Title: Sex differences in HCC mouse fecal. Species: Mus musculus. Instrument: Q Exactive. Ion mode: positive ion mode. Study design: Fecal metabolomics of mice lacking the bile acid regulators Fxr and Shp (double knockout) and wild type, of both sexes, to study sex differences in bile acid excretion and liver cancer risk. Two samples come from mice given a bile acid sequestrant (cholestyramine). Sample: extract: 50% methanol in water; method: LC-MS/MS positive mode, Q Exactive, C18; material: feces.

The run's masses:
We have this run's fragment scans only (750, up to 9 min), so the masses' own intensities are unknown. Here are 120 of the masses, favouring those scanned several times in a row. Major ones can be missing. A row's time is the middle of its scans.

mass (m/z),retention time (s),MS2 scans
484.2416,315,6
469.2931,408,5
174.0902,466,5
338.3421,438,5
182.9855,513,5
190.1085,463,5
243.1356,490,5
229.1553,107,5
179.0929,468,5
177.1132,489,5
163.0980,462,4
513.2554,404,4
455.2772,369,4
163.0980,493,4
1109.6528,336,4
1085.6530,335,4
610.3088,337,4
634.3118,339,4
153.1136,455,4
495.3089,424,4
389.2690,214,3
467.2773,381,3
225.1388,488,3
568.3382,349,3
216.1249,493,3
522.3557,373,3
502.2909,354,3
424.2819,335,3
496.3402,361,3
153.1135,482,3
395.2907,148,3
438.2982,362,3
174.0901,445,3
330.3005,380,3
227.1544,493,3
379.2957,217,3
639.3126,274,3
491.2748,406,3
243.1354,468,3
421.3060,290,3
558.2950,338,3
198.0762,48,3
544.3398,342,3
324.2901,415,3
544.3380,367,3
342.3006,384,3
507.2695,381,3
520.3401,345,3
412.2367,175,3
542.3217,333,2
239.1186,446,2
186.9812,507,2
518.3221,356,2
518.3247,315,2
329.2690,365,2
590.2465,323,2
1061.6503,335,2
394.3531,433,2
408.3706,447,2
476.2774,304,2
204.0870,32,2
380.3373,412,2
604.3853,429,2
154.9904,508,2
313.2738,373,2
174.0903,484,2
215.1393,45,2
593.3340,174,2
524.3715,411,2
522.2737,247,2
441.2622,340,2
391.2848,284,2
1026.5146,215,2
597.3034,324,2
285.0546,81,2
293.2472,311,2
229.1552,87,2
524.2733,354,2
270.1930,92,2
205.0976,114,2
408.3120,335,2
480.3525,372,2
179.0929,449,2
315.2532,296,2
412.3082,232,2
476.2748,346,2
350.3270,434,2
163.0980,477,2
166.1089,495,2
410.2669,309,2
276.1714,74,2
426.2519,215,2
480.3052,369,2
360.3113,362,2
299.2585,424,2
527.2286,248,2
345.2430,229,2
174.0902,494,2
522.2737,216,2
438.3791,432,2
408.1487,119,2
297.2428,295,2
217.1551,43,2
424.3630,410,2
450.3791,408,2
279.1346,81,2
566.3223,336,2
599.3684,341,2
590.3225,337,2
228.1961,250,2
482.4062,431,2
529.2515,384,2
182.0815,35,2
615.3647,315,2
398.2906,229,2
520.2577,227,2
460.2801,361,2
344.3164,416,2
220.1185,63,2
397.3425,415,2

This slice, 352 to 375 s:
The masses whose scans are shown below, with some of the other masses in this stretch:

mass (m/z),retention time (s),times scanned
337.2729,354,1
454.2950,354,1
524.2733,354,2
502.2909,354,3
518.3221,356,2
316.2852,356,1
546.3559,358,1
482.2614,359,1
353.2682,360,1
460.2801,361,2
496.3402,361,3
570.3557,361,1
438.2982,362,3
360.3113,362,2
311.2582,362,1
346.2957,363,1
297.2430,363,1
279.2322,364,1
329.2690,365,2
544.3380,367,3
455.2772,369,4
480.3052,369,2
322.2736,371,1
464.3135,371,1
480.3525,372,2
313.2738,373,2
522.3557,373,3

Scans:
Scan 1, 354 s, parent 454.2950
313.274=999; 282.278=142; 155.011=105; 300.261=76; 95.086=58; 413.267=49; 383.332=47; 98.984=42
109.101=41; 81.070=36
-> lysophosphatidylethanolamine; LPE 16:0; C21H44NO7P; [M+H]+.
Peak assignments:
  413.267: C19H42O7P+ loss of C2H3N
  313.274: C19H37O3+
  282.278: C18H36NO+
  155.011: C3H8O5P+
  109.101: C8H13+
  98.984: H4O4P+
  95.086: C7H11+

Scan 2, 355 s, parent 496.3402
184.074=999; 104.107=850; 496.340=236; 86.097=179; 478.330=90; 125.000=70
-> Lipid: LPC 16:0 (C24H50NO7P, [M+H]+). The spectrum gives chain length, not branching or attachment site.
Peak assignments:
  496.340: C24H51NO7P+ precursor
  478.330: C24H49NO6P+ loss of H2O
  184.074: C5H15NO4P+
  125.000: C2H6O4P+
  104.107: C5H14NO+
  86.097: C5H12N+

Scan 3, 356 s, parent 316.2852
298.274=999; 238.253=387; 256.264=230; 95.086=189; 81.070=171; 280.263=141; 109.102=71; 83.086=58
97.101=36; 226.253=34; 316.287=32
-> Probably Cer 18:0;O2, C18H37NO3, as [M+H]+. Confidence 0.76.
Peak assignments:
  316.287: C18H38NO3+ precursor
  298.274: C18H36NO2+ loss of H2O
  280.263: C18H34NO+ loss of 2 H2O
  256.264: C16H34NO+ loss of C2H4O2
  238.253: C16H32N+ loss of C2H6O3
  109.102: C8H13+
  95.086: C7H11+
  83.086: C6H11+
  81.070: C6H9+

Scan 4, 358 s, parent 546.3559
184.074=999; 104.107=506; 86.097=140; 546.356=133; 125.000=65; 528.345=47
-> lysophosphatidylcholine; LPC 20:3; C28H52NO7P; [M+H]+. The chain is known only by its carbons and double bonds.
Peak assignments:
  546.356: C28H53NO7P+ precursor
  528.345: C28H51NO6P+ loss of H2O
  184.074: C5H15NO4P+
  125.000: C2H6O4P+
  104.107: C5H14NO+
  86.097: C5H12N+

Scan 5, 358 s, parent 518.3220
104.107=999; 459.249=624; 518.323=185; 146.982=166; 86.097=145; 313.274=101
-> Appears at about the same time as scan 2, and together they fit one molecule, C24H50NO7P, as [M+H]+ there and [M+Na]+ here. LPC 16:0, C24H50NO7P, [M+Na]+ (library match). The spectrum gives chain length, not branching or attachment site.
Peak assignments:
  518.323: C24H50NNaO7P+ precursor
  459.249: C21H41NaO7P+ loss of C3H9N
  313.274: C19H37O3+
  146.982: C2H5NaO4P+
  104.107: C5H14NO+
  86.097: C5H12N+

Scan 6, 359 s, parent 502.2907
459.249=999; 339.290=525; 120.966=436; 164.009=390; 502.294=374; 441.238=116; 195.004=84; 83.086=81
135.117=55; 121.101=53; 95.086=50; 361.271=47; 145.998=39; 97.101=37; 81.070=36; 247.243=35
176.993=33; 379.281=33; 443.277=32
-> C23H46NNaO7P+; most likely C23H46NO7P as [M+Na]+. No structure assigned. Confidence 0.98.
Peak assignments:
  502.294: C23H46NNaO7P+ precursor
  459.249: C21H41NaO7P+ loss of C2H5N
  441.238: C21H39NaO6P+ loss of C2H7NO
  361.271: C21H38NaO3+
  339.290: C21H39O3+
  195.004: C3H9NaO6P+
  164.009: C2H8NNaO4P+
  135.117: C10H15+
  121.101: C9H13+
  95.086: C7H11+
  83.086: C6H11+

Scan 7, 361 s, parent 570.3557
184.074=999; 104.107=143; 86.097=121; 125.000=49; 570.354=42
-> Fragments are those of a lysophosphatidylcholine. Mass fits LPC 22:5, C30H52NO7P, as [M+H]+. Double-bond position and branching are not determined.
Peak assignments:
  570.354: C30H53NO7P+ precursor
  184.074: C5H15NO4P+
  125.000: C2H6O4P+
  104.107: C5H14NO+
  86.097: C5H12N+

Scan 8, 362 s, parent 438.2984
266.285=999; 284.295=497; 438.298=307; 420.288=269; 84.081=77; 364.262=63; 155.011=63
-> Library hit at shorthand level: LPE O-16:1 | C21H44NO6P | [M+H]+.
Peak assignments:
  438.298: C21H45NO6P+ precursor
  420.288: C21H43NO5P+ loss of H2O
  364.262: C18H39NO4P+ loss of C3H6O2
  284.295: C18H38NO+
  266.285: C18H36N+
  155.011: C3H8O5P+
  84.081: C5H10N+

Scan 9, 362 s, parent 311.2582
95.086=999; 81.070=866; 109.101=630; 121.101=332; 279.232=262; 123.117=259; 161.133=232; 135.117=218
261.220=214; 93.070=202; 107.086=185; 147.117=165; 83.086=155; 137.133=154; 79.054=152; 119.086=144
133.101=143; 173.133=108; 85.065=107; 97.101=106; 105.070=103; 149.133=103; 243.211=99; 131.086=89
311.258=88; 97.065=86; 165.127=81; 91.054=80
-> The ion is C19H35O3+. Confidence 1.00.
Peak assignments:
  311.258: C19H35O3+ precursor
  279.232: C18H31O2+ loss of CH4O
  243.211: C18H27+
  165.127: C11H17O+
  161.133: C12H17+
  149.133: C11H17+
  147.117: C11H15+
  137.133: C10H17+
  135.117: C10H15+
  133.101: C10H13+
  131.086: C10H11+
  123.117: C9H15+
  121.101: C9H13+
  119.086: C9H11+
  109.101: C8H13+
  107.086: C8H11+
  105.070: C8H9+
  97.101: C7H13+
  97.065: C6H9O+
  95.086: C7H11+
  93.070: C7H9+
  91.054: C7H7+
  85.065: C5H9O+
  83.086: C6H11+
  81.070: C6H9+
  79.054: C6H7+

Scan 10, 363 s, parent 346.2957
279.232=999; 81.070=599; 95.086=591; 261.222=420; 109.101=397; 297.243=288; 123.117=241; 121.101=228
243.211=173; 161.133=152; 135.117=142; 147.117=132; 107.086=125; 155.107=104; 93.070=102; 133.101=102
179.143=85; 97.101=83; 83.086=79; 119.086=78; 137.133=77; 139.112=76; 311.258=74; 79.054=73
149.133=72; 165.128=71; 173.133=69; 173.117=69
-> C19H40NO4+; most likely C19H36O4 as [M+NH4]+. No structure assigned. Confidence 0.92.
Peak assignments:
  311.258: C19H35O3+ loss of H2O + NH3
  297.243: C18H33O3+
  279.232: C18H31O2+
  261.222: C18H29O+
  243.211: C18H27+
  179.143: C12H19O+
  173.133: C13H17+
  173.117: C9H17O3+
  165.128: C11H17O+
  161.133: C12H17+
  155.107: C9H15O2+
  149.133: C11H17+
  147.117: C11H15+
  139.112: C9H15O+
  137.133: C10H17+
  135.117: C10H15+
  133.101: C10H13+
  123.117: C9H15+
  121.101: C9H13+
  119.086: C9H11+
  109.101: C8H13+
  107.086: C8H11+
  97.101: C7H13+
  95.086: C7H11+
  93.070: C7H9+
  83.086: C6H11+
  81.070: C6H9+
  79.054: C6H7+

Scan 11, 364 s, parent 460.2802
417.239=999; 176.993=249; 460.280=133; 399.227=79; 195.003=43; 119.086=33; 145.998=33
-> Appears at about the same time as scan 8, and the two masses fit one molecule, C21H44NO6P, as [M+H]+ there and [M+Na]+ here. Tentatively the lipid LPE O-16:1 (C21H44NO6P, [M+Na]+). Confidence 0.53.
Peak assignments:
  460.280: C21H44NNaO6P+ precursor
  417.239: C19H39NaO6P+ loss of C2H5N
  399.227: C19H37NaO5P+ loss of C2H7NO
  195.003: C3H9NaO6P+
  176.993: C3H7NaO5P+

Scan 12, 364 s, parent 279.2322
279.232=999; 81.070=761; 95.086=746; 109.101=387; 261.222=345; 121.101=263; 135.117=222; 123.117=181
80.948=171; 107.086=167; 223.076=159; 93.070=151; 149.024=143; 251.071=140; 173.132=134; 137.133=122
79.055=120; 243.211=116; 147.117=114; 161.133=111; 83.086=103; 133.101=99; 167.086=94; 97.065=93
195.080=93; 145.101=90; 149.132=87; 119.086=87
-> The ion is C18H31O2+. Confidence 1.00. Class: Fatty Acyls.
Peak assignments:
  279.232: C18H31O2+ precursor
  261.222: C18H29O+ loss of H2O
  243.211: C18H27+ loss of 2 H2O
  161.133: C12H17+
  149.132: C11H17+
  147.117: C11H15+
  145.101: C11H13+
  137.133: C10H17+
  135.117: C10H15+
  133.101: C10H13+
  123.117: C9H15+
  121.101: C9H13+
  119.086: C9H11+
  109.101: C8H13+
  107.086: C8H11+
  97.065: C6H9O+
  95.086: C7H11+
  93.070: C7H9+
  83.086: C6H11+
  81.070: C6H9+
  79.055: C6H7+

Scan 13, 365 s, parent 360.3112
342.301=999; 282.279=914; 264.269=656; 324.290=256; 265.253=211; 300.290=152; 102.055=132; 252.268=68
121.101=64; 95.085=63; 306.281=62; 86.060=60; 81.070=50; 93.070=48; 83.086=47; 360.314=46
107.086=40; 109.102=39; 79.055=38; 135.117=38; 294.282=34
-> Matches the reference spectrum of Cer 20:0;O3: C20H41NO4, ion [M+H]+. Sum composition; the individual chains are not resolved.
Peak assignments:
  360.314: C20H42NO4+ precursor
  342.301: C20H40NO3+ loss of H2O
  324.290: C20H38NO2+ loss of 2 H2O
  300.290: C18H38NO2+ loss of C2H4O2
  282.279: C18H36NO+ loss of C2H6O3
  265.253: C18H33O+
  264.269: C18H34N+
  252.268: C17H34N+
  135.117: C10H15+
  121.101: C9H13+
  109.102: C8H13+
  107.086: C8H11+
  102.055: C4H8NO2+
  95.085: C7H11+
  93.070: C7H9+
  86.060: C4H8NO+
  83.086: C6H11+
  81.070: C6H9+
  79.055: C6H7+

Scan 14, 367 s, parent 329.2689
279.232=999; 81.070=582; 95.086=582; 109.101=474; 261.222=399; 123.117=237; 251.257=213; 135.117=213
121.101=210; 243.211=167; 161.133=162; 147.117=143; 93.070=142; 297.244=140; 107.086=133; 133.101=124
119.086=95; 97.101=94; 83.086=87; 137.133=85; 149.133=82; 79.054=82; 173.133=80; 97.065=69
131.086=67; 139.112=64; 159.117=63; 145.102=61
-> Appears at about the same time as scan 10, and together they fit one molecule, C19H36O4, as [M+NH4]+ there and [M+H]+ here. So this ion is probably C19H37O4+.
Peak assignments:
  279.232: C18H31O2+
  261.222: C18H29O+
  243.211: C18H27+
  173.133: C13H17+
  161.133: C12H17+
  159.117: C12H15+
  149.133: C11H17+
  147.117: C11H15+
  145.102: C11H13+
  137.133: C10H17+
  135.117: C10H15+
  133.101: C10H13+
  131.086: C10H11+
  123.117: C9H15+
  121.101: C9H13+
  119.086: C9H11+
  109.101: C8H13+
  107.086: C8H11+
  97.101: C7H13+
  97.065: C6H9O+
  95.086: C7H11+
  93.070: C7H9+
  83.086: C6H11+
  81.070: C6H9+
  79.054: C6H7+

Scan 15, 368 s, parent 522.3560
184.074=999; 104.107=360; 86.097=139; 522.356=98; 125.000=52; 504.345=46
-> [M+H]+ of LPC 18:1, C26H52NO7P (rule-based lipid annotation).
Peak assignments:
  522.356: C26H53NO7P+ precursor
  504.345: C26H51NO6P+ loss of H2O
  184.074: C5H15NO4P+
  125.000: C2H6O4P+
  104.107: C5H14NO+
  86.097: C5H12N+

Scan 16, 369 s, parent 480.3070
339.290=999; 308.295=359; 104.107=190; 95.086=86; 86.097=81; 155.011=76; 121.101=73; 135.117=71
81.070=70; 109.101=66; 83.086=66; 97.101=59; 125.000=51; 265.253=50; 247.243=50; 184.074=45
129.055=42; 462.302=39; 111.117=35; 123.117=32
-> LPE 18:1, C23H46NO7P, [M+H]+; lysophosphatidylethanolamine by its class-specific fragments. The chain is known only by its carbons and double bonds.
Peak assignments:
  339.290: C21H39O3+
  308.295: C20H38NO+
  265.253: C18H33O+
  247.243: C18H31+
  155.011: C3H8O5P+
  135.117: C10H15+
  129.055: C6H9O3+
  121.101: C9H13+
  109.101: C8H13+
  97.101: C7H13+
  95.086: C7H11+
  83.086: C6H11+
  81.070: C6H9+

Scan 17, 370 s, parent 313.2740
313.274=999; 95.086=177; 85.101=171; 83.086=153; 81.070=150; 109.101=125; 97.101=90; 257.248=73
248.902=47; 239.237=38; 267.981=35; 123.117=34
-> The ion is C19H37O3+. Confidence 1.00.
Peak assignments:
  313.274: C19H37O3+ precursor
  257.248: C16H33O2+ loss of C3H4O
  239.237: C16H31O+ loss of C3H6O2
  123.117: C9H15+
  109.101: C8H13+
  97.101: C7H13+
  95.086: C7H11+
  85.101: C6H13+
  83.086: C6H11+
  81.070: C6H9+

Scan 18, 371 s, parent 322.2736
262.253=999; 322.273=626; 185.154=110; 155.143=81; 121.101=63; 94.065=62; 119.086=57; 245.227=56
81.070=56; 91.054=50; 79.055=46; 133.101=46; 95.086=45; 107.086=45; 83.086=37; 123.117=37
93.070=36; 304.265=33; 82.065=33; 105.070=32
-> Tentatively the lipid Cer 20:2;O2 (C20H37NO3, [M+H-H2O]+). Confidence 0.52.
Peak assignments:
  322.273: C20H36NO2+ precursor
  262.253: C18H32N+ loss of C2H4O2
  245.227: C18H29+ loss of C2H7NO2
  185.154: C11H21O2+
  155.143: C10H19O+
  133.101: C10H13+
  121.101: C9H13+
  119.086: C9H11+
  107.086: C8H11+
  95.086: C7H11+
  94.065: C6H8N+
  91.054: C7H7+
  81.070: C6H9+
  79.055: C6H7+

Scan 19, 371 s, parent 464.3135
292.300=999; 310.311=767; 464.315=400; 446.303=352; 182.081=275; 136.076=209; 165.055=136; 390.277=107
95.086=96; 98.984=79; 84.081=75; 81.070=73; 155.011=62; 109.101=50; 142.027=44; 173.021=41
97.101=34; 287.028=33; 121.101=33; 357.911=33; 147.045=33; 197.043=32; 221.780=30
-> C23H46NO6P, [M+H]+: LPE O-18:2 or an isomer (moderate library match). The chain is known only by its carbons and double bonds.
Peak assignments:
  464.315: C23H47NO6P+ precursor
  390.277: C20H41NO4P+ loss of C3H6O2
  310.311: C20H40NO+
  292.300: C20H38N+
  155.011: C3H8O5P+
  142.027: C2H9NO4P+
  121.101: C9H13+
  109.101: C8H13+
  98.984: H4O4P+
  97.101: C7H13+
  95.086: C7H11+
  84.081: C5H10N+
  81.070: C6H9+

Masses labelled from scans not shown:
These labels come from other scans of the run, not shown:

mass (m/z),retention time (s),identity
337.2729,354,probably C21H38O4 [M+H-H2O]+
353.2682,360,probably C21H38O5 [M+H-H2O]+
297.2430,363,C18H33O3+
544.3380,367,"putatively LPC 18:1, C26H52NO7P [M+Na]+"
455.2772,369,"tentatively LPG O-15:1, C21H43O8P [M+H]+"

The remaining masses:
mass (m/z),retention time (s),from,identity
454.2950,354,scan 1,"LPE 16:0, C21H44NO7P [M+H]+"
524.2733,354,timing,probably [M+2Na-H]+ of the molecule that gives 502.2909 (C23H46NO7P)
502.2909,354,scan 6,probably C23H46NO7P [M+Na]+
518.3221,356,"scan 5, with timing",probably [M+Na]+ of the molecule that gives 496.3402 (LPC 16:0)
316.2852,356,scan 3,"likely Cer 18:0;O2, C18H37NO3 [M+H]+"
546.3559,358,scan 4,"LPC 20:3, C28H52NO7P [M+H]+"
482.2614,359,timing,probably [M+2Na-H]+ of the molecule that gives 438.2982 (putatively LPE O-16:1)
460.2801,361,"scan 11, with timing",probably [M+Na]+ of the molecule that gives 438.2982 (putatively LPE O-16:1)
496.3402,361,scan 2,"LPC 16:0, C24H50NO7P [M+H]+"
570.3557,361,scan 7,"LPC 22:5, C30H52NO7P [M+H]+"
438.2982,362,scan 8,"putatively LPE O-16:1, C21H44NO6P [M+H]+"
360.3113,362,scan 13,"putatively Cer 20:0;O3, C20H41NO4 [M+H]+"
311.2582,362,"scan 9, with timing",probably [M+H-H2O]+ of the molecule that gives 329.2690 (C19H36O4)
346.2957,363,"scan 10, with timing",probably [M+NH4]+ of the molecule that gives 329.2690 (C19H36O4)
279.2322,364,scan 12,C18H31O2+
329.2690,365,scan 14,probably C19H36O4 [M+H]+
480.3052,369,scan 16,"LPE 18:1, C23H46NO7P [M+H]+"
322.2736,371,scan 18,"tentatively Cer 20:2;O2, C20H37NO3 [M+H-H2O]+"
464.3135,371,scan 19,"tentatively LPE O-18:2 or an isomer, C23H46NO6P [M+H]+"
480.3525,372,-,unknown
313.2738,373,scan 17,C19H37O3+
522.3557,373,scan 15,"LPC 18:1, C26H52NO7P [M+H]+"

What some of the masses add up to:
- At 354 s, 2 masses probably come from one molecule, C23H46NO7P: 502.2909 [M+Na]+ and 524.2733 [M+2Na-H]+.
- At 361 s, 2 masses probably come from one molecule, LPC 16:0 (C24H50NO7P): 496.3402 [M+H]+ and 518.3221 [M+Na]+.
- At 362 s, 3 masses probably come from one molecule, putatively LPE O-16:1 (C21H44NO6P): 438.2982 [M+H]+, 460.2801 [M+Na]+ and 482.2614 [M+2Na-H]+.
- At 365 s, 3 masses probably come from one molecule, C19H36O4: 329.2690 [M+H]+, 346.2957 [M+NH4]+ and 311.2582 [M+H-H2O]+.